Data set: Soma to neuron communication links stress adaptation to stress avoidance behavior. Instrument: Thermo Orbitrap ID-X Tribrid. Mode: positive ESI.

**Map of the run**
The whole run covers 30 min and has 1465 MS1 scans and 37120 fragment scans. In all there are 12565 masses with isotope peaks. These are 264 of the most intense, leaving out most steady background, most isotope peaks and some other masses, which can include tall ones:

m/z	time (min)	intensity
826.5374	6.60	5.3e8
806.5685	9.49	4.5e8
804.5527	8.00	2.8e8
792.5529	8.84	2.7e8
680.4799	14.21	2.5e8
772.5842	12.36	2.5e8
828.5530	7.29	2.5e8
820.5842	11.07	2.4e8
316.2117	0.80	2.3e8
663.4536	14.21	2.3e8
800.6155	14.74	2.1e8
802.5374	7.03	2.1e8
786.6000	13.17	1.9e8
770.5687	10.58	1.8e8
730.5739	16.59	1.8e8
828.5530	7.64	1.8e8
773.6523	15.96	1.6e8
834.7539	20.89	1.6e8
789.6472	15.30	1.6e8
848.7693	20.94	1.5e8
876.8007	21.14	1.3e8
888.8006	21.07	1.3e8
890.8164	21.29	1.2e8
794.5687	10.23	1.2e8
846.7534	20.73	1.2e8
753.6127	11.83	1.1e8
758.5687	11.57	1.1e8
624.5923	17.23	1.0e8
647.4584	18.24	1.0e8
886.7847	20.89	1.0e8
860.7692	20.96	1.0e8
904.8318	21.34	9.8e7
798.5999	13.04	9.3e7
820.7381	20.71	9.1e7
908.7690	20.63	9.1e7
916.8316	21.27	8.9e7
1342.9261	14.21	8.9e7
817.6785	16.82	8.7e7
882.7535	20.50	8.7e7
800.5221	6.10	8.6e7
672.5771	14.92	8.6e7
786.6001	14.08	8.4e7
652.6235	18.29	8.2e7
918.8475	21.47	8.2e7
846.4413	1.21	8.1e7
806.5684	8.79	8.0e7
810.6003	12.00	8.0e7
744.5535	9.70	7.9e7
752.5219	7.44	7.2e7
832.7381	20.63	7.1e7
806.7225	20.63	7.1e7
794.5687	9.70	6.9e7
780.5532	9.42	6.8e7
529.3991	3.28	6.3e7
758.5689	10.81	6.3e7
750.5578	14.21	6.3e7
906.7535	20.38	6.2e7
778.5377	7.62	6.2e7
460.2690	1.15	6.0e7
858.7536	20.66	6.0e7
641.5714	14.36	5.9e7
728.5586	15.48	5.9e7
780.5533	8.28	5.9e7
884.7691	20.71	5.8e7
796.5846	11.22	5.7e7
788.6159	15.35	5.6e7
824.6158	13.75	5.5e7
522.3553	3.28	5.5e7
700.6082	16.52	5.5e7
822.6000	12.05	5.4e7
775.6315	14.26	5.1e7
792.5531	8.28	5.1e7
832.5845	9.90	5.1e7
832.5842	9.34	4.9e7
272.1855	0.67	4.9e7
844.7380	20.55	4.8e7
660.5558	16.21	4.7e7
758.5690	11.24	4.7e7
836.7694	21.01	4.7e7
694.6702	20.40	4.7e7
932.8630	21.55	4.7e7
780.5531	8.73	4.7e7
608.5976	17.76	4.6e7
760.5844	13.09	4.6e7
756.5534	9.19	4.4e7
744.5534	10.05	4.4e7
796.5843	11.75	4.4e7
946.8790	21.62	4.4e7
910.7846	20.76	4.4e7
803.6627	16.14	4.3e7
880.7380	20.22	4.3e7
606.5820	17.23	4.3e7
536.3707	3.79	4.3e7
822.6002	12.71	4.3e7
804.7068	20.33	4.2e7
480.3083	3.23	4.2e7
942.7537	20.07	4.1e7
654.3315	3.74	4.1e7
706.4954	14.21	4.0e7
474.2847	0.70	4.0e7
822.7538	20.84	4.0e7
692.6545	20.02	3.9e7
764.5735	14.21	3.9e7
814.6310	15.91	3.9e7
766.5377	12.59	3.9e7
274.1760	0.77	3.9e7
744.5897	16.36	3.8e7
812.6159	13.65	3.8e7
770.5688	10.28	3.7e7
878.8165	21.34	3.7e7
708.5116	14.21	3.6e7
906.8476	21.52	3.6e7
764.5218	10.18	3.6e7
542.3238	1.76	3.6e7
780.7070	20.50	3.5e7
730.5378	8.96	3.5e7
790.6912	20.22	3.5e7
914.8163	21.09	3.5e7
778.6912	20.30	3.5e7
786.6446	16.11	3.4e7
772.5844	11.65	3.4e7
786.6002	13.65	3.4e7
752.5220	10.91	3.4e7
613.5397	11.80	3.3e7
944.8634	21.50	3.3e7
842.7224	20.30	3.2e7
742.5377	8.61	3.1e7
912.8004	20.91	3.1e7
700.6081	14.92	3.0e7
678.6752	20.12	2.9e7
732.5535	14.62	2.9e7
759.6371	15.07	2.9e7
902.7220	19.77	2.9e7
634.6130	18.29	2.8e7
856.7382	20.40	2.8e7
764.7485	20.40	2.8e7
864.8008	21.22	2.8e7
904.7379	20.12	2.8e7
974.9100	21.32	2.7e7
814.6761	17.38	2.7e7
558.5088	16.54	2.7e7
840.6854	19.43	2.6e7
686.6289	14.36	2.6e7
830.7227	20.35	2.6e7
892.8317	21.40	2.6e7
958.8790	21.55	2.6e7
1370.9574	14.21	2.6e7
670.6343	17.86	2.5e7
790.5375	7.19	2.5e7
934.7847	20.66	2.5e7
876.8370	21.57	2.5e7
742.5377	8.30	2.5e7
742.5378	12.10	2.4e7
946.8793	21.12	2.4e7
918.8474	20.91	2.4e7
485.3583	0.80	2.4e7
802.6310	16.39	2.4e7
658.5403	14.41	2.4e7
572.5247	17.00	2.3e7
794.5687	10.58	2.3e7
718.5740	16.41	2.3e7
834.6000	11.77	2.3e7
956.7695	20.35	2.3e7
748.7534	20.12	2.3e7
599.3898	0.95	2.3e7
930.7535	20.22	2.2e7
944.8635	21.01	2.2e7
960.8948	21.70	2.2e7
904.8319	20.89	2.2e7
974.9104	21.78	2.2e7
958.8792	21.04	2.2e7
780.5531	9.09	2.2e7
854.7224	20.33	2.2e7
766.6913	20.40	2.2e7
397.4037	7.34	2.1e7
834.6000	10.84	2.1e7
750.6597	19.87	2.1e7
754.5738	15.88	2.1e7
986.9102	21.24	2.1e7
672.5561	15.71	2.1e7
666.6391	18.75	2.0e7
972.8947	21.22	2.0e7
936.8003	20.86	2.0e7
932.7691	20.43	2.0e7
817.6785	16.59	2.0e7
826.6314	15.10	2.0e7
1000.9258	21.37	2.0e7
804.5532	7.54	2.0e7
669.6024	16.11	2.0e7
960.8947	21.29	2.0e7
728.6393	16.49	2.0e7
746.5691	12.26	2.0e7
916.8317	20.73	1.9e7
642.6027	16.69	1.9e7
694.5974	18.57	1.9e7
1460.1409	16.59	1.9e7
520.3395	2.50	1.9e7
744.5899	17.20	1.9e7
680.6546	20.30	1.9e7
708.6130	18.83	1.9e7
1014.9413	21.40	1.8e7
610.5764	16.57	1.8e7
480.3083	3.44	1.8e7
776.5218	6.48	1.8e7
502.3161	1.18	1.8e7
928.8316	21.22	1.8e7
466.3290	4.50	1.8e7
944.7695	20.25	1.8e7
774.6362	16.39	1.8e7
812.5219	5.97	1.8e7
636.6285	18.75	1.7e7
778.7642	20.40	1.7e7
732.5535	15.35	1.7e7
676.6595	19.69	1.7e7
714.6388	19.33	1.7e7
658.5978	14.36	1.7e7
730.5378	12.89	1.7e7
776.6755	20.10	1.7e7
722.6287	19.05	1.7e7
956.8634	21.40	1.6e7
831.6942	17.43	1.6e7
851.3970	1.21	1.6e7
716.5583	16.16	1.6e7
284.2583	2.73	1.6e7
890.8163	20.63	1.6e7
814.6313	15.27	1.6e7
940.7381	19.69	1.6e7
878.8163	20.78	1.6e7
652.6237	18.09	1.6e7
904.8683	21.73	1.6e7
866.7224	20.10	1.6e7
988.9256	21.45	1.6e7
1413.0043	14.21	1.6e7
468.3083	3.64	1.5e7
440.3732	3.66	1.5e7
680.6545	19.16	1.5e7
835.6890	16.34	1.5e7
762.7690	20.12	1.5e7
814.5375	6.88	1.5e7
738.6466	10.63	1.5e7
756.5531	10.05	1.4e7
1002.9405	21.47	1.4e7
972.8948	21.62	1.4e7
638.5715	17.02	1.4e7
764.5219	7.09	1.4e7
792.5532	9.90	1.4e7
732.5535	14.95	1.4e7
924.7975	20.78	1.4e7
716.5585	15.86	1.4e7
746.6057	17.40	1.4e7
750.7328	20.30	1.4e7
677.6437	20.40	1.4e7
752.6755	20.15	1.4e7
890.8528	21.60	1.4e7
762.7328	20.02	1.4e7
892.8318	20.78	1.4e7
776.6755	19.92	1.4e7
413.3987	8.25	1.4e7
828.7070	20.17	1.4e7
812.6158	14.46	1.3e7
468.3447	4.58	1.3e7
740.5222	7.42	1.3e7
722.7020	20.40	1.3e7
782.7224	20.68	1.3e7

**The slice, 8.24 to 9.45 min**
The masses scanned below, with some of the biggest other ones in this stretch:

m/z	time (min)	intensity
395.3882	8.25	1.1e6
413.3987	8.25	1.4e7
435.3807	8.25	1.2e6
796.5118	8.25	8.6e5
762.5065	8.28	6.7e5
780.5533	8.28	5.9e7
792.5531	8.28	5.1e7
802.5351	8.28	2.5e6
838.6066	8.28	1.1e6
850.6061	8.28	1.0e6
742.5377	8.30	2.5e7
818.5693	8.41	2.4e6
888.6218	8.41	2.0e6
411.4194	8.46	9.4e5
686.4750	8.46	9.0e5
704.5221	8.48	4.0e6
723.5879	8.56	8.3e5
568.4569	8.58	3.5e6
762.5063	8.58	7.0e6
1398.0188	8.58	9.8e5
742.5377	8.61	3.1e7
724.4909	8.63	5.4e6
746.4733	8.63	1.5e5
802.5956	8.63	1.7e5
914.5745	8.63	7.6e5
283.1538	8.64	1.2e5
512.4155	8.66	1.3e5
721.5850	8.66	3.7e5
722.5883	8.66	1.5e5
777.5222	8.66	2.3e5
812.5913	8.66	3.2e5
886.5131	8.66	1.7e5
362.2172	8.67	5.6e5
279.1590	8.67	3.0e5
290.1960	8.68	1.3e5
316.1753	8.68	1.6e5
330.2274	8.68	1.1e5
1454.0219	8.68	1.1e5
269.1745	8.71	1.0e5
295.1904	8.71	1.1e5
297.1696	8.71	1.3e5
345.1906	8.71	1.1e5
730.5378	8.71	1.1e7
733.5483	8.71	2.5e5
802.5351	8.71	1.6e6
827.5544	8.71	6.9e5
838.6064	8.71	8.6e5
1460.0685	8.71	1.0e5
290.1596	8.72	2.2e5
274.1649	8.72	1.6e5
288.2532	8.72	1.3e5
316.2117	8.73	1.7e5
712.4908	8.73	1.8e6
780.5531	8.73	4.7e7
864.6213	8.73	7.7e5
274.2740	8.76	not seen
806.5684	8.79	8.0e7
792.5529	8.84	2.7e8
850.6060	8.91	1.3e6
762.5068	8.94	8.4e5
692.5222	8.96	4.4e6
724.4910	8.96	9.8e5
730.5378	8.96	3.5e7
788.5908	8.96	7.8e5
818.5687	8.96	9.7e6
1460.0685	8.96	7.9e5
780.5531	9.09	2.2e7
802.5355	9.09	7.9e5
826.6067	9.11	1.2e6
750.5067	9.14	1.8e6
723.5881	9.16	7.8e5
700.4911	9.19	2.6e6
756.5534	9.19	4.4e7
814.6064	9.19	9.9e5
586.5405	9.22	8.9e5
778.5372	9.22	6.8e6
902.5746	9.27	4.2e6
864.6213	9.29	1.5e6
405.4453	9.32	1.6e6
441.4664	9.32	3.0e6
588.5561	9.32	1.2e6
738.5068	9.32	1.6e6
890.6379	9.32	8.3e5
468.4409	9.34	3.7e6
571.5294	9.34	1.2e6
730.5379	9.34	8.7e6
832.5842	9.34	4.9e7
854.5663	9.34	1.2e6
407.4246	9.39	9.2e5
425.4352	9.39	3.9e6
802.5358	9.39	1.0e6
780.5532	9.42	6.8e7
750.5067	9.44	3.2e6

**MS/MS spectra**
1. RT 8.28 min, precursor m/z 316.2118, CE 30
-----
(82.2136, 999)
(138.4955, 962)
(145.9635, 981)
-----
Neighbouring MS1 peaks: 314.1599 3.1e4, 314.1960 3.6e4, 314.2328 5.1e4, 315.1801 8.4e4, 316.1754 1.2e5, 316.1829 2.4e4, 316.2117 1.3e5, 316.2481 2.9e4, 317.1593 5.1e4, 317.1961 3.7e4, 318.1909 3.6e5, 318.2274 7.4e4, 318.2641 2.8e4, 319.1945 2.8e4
Ion formula C16H30NO5+; adduct and structure open. A better scan would help confirm this. Much of the strong signal is not assigned to this ion. The spectrum may be mixed.

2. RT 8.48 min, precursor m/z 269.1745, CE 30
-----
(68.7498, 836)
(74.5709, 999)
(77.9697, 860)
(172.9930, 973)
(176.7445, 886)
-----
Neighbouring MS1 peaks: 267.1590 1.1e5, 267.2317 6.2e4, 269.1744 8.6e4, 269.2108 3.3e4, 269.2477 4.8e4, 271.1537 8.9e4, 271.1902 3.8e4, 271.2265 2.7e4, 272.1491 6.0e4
Best ion formula, uncertain: C15H25O4+. A better scan would help confirm this. Much of the strong signal is not assigned to this ion.

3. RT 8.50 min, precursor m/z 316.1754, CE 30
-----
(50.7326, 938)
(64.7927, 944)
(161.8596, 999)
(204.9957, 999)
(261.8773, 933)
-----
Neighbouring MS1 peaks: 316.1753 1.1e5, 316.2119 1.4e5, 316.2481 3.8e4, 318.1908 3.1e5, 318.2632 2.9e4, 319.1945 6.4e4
Best ion formula, uncertain: C15H26NO6+. A better scan would help confirm this. Much of the strong signal is not assigned to this ion. The spectrum may be mixed.

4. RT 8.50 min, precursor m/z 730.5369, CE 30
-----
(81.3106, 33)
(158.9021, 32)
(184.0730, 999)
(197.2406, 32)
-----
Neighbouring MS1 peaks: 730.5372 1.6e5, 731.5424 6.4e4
Likely formula C40H76NO8P ([M+H]+, ion C40H77NO8P+). (p = 0.88)

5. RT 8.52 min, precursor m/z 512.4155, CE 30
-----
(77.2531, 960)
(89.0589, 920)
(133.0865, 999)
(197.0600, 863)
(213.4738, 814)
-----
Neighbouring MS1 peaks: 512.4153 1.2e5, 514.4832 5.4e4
Assigned ions: 133.0865 C6H13O3+, 89.0589 C4H9O2+. [M+NH4]+ of C26H54O8; a weak lead is Dodecylheptaglycol, CCCCCCCCCCCCOCCOCCOCCOCCOCCOCCOCCO or something close to it.

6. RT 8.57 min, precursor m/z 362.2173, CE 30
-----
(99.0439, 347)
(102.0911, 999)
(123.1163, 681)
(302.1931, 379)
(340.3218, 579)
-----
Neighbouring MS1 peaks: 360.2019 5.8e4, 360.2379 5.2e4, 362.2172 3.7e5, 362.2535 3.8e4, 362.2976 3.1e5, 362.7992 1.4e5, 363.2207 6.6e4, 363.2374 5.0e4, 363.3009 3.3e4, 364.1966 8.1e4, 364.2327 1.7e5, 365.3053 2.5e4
Fragments: 123.1163 C9H15+, 102.0911 C5H12NO+, 99.0439 C5H7O2+. Best ion formula, uncertain: C17H32NO7+. (p = 0.81) The spectrum may be mixed.

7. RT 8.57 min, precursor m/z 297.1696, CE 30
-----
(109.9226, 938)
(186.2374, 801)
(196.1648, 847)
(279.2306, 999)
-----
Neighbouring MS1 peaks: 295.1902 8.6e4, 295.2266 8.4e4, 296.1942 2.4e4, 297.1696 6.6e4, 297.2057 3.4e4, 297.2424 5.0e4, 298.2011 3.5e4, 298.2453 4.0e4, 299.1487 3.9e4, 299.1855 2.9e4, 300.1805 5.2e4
Best ion formula, uncertain: C16H25O5+. Another ion of the same compound would help confirm this. Much of the strong signal is not assigned to this ion. The spectrum may be mixed.

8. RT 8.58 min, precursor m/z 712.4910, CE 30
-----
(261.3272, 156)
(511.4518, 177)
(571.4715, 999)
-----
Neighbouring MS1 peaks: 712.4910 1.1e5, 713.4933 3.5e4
Best ion formula, uncertain: C39H71NO8P+. (p = 0.89) Class: Glycerophospholipids.

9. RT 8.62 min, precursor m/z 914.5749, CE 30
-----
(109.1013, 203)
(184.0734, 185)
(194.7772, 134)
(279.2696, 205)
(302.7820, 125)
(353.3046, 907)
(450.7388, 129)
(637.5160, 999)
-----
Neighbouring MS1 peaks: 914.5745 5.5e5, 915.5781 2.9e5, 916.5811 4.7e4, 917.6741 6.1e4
Fragment formulas: 353.3046 C22H41O3+, 109.1013 C8H13+. PI 39:6, C48H81O13P, [M+NH4]+; phosphatidylinositol by its class-specific fragments.

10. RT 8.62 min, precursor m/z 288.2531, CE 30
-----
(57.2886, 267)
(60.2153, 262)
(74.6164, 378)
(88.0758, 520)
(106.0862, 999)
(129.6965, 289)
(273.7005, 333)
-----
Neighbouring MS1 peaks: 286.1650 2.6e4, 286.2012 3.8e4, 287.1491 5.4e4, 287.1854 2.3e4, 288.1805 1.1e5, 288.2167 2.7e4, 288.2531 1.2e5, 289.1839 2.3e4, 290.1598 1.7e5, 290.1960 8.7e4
[M+H]+ of C16H33NO3; a weak lead is Lauryl diethanolamide, CCCCCCCCCCCC(=O)N(CCO)CCO or something close to it. Much of the strong signal is not assigned to this ion. The spectrum may be mixed.

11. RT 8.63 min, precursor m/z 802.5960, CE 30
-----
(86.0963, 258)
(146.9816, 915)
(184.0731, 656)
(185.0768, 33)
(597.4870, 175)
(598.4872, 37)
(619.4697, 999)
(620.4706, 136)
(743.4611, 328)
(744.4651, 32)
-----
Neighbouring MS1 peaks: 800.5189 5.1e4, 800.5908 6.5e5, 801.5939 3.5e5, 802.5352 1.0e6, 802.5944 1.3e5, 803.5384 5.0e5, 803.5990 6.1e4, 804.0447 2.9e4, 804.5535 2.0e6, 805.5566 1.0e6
A weak lead: PC 36:2;O, C44H84NO9P, [M+H]+. This spectrum alone may not be enough to confirm it. (p = 0.61) The spectrum may be mixed.

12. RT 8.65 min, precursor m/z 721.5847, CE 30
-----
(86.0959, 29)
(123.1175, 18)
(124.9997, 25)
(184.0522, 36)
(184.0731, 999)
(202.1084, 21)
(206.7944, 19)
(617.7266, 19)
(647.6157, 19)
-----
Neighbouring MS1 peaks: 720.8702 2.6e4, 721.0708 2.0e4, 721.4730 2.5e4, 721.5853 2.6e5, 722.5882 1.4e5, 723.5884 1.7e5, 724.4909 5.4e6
Likely formula C39H78NO7P ([M+NH4]+, ion C39H82N2O7P+). (p = 0.82)

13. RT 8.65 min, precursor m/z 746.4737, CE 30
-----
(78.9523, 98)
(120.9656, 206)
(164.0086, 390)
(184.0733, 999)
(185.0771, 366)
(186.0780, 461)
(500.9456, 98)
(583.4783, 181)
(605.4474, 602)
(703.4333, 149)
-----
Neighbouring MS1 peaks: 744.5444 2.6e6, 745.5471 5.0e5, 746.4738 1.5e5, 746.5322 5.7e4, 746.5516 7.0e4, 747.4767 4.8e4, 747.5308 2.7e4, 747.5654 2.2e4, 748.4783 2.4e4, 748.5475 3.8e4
Best ion formula, uncertain: C40H70NNaO8P+. (p = 0.64)

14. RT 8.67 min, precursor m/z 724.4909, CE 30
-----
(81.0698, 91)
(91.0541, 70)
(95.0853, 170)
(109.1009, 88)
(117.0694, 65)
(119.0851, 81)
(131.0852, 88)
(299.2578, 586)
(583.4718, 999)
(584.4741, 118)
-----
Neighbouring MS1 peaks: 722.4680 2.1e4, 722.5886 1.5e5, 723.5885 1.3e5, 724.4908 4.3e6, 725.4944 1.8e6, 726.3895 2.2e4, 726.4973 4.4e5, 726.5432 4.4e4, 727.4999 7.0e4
PE 35:5, C40H70NO8P, [M+H]+; phosphatidylethanolamine by its class-specific fragments. Sum composition; the individual chains are not resolved.

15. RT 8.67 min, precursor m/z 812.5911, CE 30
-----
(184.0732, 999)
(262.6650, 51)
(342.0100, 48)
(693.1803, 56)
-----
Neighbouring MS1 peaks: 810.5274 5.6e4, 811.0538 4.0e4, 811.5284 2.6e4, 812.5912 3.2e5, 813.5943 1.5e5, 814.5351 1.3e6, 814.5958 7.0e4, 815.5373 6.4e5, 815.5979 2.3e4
Best ion formula, uncertain: C44H83N3O8P+. Another ion of the same compound would help confirm this. (p = 0.75)

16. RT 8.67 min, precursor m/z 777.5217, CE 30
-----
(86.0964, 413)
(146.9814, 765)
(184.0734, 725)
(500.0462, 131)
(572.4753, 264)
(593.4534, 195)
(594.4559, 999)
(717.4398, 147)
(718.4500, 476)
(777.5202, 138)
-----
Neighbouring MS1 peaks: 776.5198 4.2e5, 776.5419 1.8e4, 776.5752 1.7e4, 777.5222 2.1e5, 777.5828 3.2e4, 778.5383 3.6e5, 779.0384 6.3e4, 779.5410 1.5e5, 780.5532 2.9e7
Probably PC 34:4, C42H76NO8P, as [M+Na]+. What was isolated is the M+1 isotope of that ion. (p = 0.84)

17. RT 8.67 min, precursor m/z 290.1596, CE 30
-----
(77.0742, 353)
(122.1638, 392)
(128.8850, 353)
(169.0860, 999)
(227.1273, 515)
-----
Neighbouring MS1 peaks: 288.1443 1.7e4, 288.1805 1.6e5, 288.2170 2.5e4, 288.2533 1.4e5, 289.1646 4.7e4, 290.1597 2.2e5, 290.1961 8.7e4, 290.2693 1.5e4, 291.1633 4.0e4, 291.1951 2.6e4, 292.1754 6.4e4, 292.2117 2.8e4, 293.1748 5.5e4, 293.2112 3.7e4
Assigned product ions: 227.1273 C12H19O4+, 169.0860 C9H13O3+. Best ion formula, uncertain: C13H24NO6+. (p = 0.71).
Candidates for C13H23NO6 [M+H]+, with the chance of each:
- diethyl 2-[(2S)-4-methyl-1-nitropentan-2-yl]propanedioate, CCOC(=O)C(C(=O)OCC)C(CC(C)C)C[N+](=O)[O-]: 0.28
- something else: 0.72

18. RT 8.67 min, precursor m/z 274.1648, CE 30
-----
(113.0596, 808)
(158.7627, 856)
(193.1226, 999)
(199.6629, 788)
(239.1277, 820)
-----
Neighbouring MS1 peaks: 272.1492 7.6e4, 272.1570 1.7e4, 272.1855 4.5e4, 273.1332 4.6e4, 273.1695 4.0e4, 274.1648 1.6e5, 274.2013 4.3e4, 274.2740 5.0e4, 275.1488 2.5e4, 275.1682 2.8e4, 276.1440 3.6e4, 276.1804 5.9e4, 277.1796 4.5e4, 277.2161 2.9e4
Best ion formula, uncertain: C13H24NO5+. (p = 0.89)

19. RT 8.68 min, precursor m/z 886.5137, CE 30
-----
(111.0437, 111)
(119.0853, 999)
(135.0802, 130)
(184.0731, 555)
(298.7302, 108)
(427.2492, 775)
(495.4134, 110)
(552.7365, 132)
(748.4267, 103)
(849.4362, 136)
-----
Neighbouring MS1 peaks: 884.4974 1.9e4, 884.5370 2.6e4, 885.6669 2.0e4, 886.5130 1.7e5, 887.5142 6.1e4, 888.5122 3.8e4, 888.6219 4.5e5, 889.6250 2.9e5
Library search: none. No confident formula. Fragments with one fitting formula: 135.0802 C9H11O+, 119.0853 C9H11+, 111.0437 C6H7O2+.

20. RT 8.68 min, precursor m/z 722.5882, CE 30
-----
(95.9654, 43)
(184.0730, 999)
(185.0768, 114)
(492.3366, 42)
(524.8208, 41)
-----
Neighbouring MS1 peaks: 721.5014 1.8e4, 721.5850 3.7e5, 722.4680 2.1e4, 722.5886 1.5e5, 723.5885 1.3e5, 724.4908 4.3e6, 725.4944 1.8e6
Best ion formula, uncertain: C39H82N2O7P+. What was isolated is the M+1 isotope of that ion. (p = 0.70)

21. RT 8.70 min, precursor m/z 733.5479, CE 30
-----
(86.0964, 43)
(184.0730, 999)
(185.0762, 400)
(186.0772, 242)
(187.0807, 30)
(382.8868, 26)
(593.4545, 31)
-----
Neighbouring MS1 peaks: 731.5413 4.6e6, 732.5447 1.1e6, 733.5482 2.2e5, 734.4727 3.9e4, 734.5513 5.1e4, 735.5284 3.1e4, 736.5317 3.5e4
A weak lead: PC 29:0, C37H74NO8P, [M+CH3CN+H]+. Another ion of the same compound would help confirm this. (p = 0.57)

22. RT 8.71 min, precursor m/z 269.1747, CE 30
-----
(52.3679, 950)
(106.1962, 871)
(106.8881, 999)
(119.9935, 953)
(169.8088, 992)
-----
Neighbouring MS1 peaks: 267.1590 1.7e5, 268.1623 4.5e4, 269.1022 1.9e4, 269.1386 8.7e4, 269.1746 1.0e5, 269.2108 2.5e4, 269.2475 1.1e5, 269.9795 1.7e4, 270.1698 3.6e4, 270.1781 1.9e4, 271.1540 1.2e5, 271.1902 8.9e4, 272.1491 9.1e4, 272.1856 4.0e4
Best ion formula, uncertain: C15H25O4+. A better scan would help confirm this. Much of the strong signal is not assigned to this ion. The spectrum may be mixed.

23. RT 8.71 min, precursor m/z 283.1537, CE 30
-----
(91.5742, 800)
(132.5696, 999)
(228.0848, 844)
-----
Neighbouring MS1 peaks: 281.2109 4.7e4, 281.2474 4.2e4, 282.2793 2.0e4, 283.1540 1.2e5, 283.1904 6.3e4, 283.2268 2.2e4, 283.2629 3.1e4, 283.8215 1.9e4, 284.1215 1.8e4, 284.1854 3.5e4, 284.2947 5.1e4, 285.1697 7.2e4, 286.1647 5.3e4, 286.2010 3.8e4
Best ion formula, uncertain: C15H23O5+. A better scan would help confirm this. Much of the strong signal is not assigned to this ion. The spectrum may be mixed.

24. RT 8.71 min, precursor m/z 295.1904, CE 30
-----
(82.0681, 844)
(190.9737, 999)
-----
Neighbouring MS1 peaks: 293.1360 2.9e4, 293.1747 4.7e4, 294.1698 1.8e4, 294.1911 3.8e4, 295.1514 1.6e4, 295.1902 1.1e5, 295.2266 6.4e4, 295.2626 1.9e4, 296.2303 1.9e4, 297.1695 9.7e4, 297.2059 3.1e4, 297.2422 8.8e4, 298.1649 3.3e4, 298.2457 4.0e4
Best ion formula, uncertain: C17H27O4+. A better scan would help confirm this. Much of the strong signal is not assigned to this ion.

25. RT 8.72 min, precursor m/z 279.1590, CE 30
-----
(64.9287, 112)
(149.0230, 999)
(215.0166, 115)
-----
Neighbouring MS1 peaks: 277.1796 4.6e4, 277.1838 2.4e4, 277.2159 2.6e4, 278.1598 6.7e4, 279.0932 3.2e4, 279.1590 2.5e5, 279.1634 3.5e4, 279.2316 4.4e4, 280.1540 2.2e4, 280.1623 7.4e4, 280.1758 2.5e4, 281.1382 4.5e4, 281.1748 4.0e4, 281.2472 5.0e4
Likely formula C16H22O4 ([M+H]+, ion C16H23O4+). (p = 0.76). Class: Benzene and substituted derivatives.
Candidates for C16H22O4 [M+H]+, with the chance of each:
- Dibutyl phthalate, CCCCOC(=O)c1ccccc1C(=O)OCCCC: 0.34
- Octyl hydrogen phthalate, CCCCCCCCOC(=O)c1ccccc1C(=O)O: 0.05
- Diisobutyl phthalate, CC(C)COC(=O)c1ccccc1C(=O)OCC(C)C: 0.05
- something else: 0.56

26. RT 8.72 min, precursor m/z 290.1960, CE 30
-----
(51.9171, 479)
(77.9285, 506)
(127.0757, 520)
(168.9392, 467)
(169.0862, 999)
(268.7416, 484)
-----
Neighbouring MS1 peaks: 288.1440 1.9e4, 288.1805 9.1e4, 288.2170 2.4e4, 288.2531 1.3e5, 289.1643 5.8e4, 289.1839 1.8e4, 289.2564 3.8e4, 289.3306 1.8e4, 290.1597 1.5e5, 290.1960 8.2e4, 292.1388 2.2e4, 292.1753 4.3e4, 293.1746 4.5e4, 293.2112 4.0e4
Best ion formula, uncertain: C14H28NO5+. A better scan would help confirm this. Much of the strong signal is not assigned to this ion. The spectrum may be mixed.

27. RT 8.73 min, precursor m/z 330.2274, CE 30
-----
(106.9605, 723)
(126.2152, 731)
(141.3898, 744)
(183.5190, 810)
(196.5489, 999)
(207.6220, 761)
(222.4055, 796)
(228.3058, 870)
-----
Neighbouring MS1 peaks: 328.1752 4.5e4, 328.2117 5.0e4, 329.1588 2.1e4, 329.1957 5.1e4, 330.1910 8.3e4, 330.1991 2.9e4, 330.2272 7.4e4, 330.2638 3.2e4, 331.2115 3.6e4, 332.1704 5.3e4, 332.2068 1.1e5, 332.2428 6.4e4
Best ion formula, uncertain: C17H32NO5+. A better scan would help confirm this. Much of the strong signal is not assigned to this ion. The spectrum may be mixed.

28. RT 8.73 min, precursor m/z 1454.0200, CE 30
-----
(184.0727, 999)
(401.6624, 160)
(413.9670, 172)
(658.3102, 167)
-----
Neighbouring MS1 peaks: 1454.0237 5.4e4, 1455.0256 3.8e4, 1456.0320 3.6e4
Best ion formula, uncertain: C78H148N2NaO16P2+.

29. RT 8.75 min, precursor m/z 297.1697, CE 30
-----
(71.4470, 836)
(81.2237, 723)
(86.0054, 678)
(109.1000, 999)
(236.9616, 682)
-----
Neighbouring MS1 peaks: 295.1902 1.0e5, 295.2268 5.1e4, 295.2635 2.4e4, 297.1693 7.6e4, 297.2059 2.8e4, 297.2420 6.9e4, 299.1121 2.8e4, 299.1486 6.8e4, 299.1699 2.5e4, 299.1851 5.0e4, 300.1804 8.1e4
Best ion formula, uncertain: C16H25O5+. Another ion of the same compound would help confirm this. Much of the strong signal is not assigned to this ion. The spectrum may be mixed.

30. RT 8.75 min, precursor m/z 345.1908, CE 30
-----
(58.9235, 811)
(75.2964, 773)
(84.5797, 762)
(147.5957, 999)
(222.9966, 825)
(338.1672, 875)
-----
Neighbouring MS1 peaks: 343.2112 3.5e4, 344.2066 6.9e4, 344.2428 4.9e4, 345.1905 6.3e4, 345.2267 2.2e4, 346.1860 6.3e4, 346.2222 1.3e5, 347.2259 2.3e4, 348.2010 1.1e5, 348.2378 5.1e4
Best ion formula, uncertain: C17H29O7+. Another ion of the same compound would help confirm this. Much of the strong signal is not assigned to this ion.

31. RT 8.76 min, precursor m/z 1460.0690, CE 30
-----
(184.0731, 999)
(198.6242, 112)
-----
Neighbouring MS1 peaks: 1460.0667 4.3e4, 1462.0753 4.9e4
This mass peaks at the same time as that of scan 4, and the two masses fit one molecule, C40H76NO8P, as [M+H]+ there and [2M+H]+ here. Probably PC 32:2, C40H76NO8P, as [2M+H]+. Another ion of the same compound would help confirm this. (p = 0.82)

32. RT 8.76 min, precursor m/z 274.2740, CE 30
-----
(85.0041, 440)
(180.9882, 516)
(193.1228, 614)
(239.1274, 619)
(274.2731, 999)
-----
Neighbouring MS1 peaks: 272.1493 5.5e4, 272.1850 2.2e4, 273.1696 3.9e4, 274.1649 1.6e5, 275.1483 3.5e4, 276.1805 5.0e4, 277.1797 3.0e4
Best ion formula, uncertain: C16H36NO2+. Much of the strong signal is not assigned to this ion.

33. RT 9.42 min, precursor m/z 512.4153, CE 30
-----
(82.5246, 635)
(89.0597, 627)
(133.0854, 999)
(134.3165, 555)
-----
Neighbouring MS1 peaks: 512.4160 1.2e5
[M+NH4]+ of C26H54O8; a weak lead is Dodecylheptaglycol, CCCCCCCCCCCCOCCOCCOCCOCCOCCOCCOCCO or something close to it. (p = 0.52). Class: Organooxygen compounds.
Candidates for C26H54O8 [M+NH4]+, with the chance of each:
- Dodecylheptaglycol, CCCCCCCCCCCCOCCOCCOCCOCCOCCOCCOCCO: 0.32
- something else: 0.68

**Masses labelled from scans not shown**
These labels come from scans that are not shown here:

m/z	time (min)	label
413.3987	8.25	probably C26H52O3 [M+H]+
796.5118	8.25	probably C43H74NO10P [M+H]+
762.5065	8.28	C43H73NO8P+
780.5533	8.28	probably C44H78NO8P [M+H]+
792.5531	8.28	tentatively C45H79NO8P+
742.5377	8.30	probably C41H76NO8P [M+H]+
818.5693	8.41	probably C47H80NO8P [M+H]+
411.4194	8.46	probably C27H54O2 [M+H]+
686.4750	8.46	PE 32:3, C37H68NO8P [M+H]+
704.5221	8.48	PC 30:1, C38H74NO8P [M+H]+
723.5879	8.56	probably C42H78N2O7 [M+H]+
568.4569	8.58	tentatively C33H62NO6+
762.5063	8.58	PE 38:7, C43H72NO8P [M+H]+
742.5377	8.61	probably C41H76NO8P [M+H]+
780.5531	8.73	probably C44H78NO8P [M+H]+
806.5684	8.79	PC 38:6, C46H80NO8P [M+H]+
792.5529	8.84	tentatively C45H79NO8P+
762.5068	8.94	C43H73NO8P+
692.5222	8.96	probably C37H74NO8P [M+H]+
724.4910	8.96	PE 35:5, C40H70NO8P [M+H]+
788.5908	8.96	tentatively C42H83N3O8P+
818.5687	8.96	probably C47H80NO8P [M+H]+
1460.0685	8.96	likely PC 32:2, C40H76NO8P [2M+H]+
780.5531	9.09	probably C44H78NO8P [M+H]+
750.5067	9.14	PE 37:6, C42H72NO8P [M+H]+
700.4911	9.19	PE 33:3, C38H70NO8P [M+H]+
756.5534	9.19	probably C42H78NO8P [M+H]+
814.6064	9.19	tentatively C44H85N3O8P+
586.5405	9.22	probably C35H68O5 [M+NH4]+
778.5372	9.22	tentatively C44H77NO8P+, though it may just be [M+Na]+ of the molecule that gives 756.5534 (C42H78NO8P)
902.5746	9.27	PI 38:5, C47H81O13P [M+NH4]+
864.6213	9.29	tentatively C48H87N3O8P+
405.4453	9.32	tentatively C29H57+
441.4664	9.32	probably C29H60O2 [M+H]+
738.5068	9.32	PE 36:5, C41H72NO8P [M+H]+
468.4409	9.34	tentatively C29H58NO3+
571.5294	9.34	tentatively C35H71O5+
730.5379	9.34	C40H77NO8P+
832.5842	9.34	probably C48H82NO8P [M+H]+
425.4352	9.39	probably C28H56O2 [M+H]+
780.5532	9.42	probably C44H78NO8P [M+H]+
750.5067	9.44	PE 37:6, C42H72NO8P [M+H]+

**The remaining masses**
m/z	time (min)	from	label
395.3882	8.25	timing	probably [M+H-H2O]+ of the molecule that gives 413.3987 (C26H52O3)
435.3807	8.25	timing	probably [M+Na]+ of the molecule that gives 413.3987 (C26H52O3)
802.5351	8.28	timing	probably [M+Na]+ of the molecule that gives 780.5533 (C44H78NO8P)
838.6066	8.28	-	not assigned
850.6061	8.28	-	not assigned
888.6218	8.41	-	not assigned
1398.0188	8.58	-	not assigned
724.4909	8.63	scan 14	PE 35:5, C40H70NO8P [M+H]+
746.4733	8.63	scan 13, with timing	probably [M+Na]+ of the molecule that gives 724.4909 (PE 35:5)
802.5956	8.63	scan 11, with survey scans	probably an isotope peak of 800.5908, and not the ion that its scan alone suggests
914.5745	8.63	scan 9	PI 39:6, C48H81O13P [M+NH4]+
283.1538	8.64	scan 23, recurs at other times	tentatively C15H23O5+ (the spectrum may be mixed) (perhaps background, or a peak's tail)
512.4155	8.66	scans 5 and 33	tentatively Dodecylheptaglycol or an isomer, C26H54O8 [M+NH4]+, usually a lab contaminant
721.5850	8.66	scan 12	probably C39H78NO7P [M+NH4]+
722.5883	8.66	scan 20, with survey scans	probably an isotope peak of 721.5850
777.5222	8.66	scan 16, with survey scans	probably an isotope peak of 776.5198
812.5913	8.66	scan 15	tentatively C44H83N3O8P+
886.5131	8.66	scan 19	not assigned
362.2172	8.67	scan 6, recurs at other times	tentatively C17H32NO7+ (the spectrum may be mixed) (perhaps background, or a peak's tail)
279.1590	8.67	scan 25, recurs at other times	probably C16H22O4 [M+H]+ (perhaps background, or a peak's tail)
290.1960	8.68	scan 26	tentatively C14H28NO5+ (the spectrum may be mixed)
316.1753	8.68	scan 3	tentatively C15H26NO6+ (the spectrum may be mixed)
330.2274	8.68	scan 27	tentatively C17H32NO5+ (the spectrum may be mixed)
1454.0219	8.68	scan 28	tentatively C78H148N2NaO16P2+
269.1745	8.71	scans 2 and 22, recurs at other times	tentatively C15H25O4+ (the spectrum may be mixed) (perhaps background, or a peak's tail)
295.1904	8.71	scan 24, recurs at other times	tentatively C17H27O4+ (the spectrum may be mixed) (perhaps background, or a peak's tail)
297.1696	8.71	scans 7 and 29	tentatively C16H25O5+ (the spectrum may be mixed)
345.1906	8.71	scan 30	tentatively C17H29O7+ (the spectrum may be mixed)
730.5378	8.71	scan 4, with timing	probably [M+H]+ of the molecule that gives 1460.0685 (likely PC 32:2)
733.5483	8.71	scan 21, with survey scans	probably an isotope peak of 730.5378, and not the ion that its scan alone suggests
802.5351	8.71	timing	probably [M+Na]+ of the molecule that gives 780.5531 (C44H78NO8P)
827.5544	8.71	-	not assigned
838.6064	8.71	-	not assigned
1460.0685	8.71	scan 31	likely PC 32:2, C40H76NO8P [2M+H]+
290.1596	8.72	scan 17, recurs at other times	tentatively C13H24NO6+ (perhaps background, or a peak's tail)
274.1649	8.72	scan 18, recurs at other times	tentatively C13H24NO5+ (perhaps background, or a peak's tail)
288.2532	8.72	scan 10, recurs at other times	tentatively Lauryl diethanolamide or an isomer, C16H33NO3 [M+H]+ (the spectrum may be mixed), usually a lab contaminant (perhaps background, or a peak's tail)
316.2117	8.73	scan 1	probably C16H30NO5+ (the spectrum may be mixed)
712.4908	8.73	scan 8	tentatively C39H71NO8P+
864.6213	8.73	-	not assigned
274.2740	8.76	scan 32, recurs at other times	tentatively C16H36NO2+ (the spectrum may be mixed) (not in the survey scan, so doubtful) (perhaps background, or a peak's tail)
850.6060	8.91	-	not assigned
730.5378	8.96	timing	probably [M+H]+ of the molecule that gives 1460.0685 (likely PC 32:2)
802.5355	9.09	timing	probably [M+Na]+ of the molecule that gives 780.5531 (C44H78NO8P)
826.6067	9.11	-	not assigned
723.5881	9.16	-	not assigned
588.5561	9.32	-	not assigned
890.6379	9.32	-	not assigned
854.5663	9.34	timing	probably [M+Na]+ of the molecule that gives 832.5842 (C48H82NO8P)
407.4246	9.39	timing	probably [M+H-H2O]+ of the molecule that gives 425.4352 (C28H56O2)
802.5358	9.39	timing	probably [M+Na]+ of the molecule that gives 780.5532 (C44H78NO8P)

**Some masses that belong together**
- At 8.25 min, 3 masses probably come from one molecule, C26H52O3: 413.3987 [M+H]+, 435.3807 [M+Na]+ and 395.3882 [M+H-H2O]+.
- At 8.28 min, 2 masses probably come from one molecule, C44H78NO8P: 780.5533 [M+H]+ and 802.5351 [M+Na]+.
- At 8.63 min, 2 masses probably come from one molecule, PE 35:5 (C40H70NO8P): 724.4909 [M+H]+ and 746.4733 [M+Na]+.
- At 8.71 min, 2 masses probably come from one molecule, likely PC 32:2 (C40H76NO8P): 1460.0685 [2M+H]+ and 730.5378 [M+H]+.
- At 8.73 min, 2 masses probably come from one molecule, C44H78NO8P: 780.5531 [M+H]+ and 802.5351 [M+Na]+.
- At 8.96 min, 2 masses probably come from one molecule, likely PC 32:2 (C40H76NO8P): 1460.0685 [2M+H]+ and 730.5378 [M+H]+.
- At 9.09 min, 2 masses probably come from one molecule, C44H78NO8P: 780.5531 [M+H]+ and 802.5355 [M+Na]+.
- At 9.34 min, 2 masses probably come from one molecule, C48H82NO8P: 832.5842 [M+H]+ and 854.5663 [M+Na]+.
- At 9.39 min, 2 masses probably come from one molecule, C28H56O2: 425.4352 [M+H]+ and 407.4246 [M+H-H2O]+.
- At 9.42 min, 2 masses probably come from one molecule, C44H78NO8P: 780.5532 [M+H]+ and 802.5358 [M+Na]+.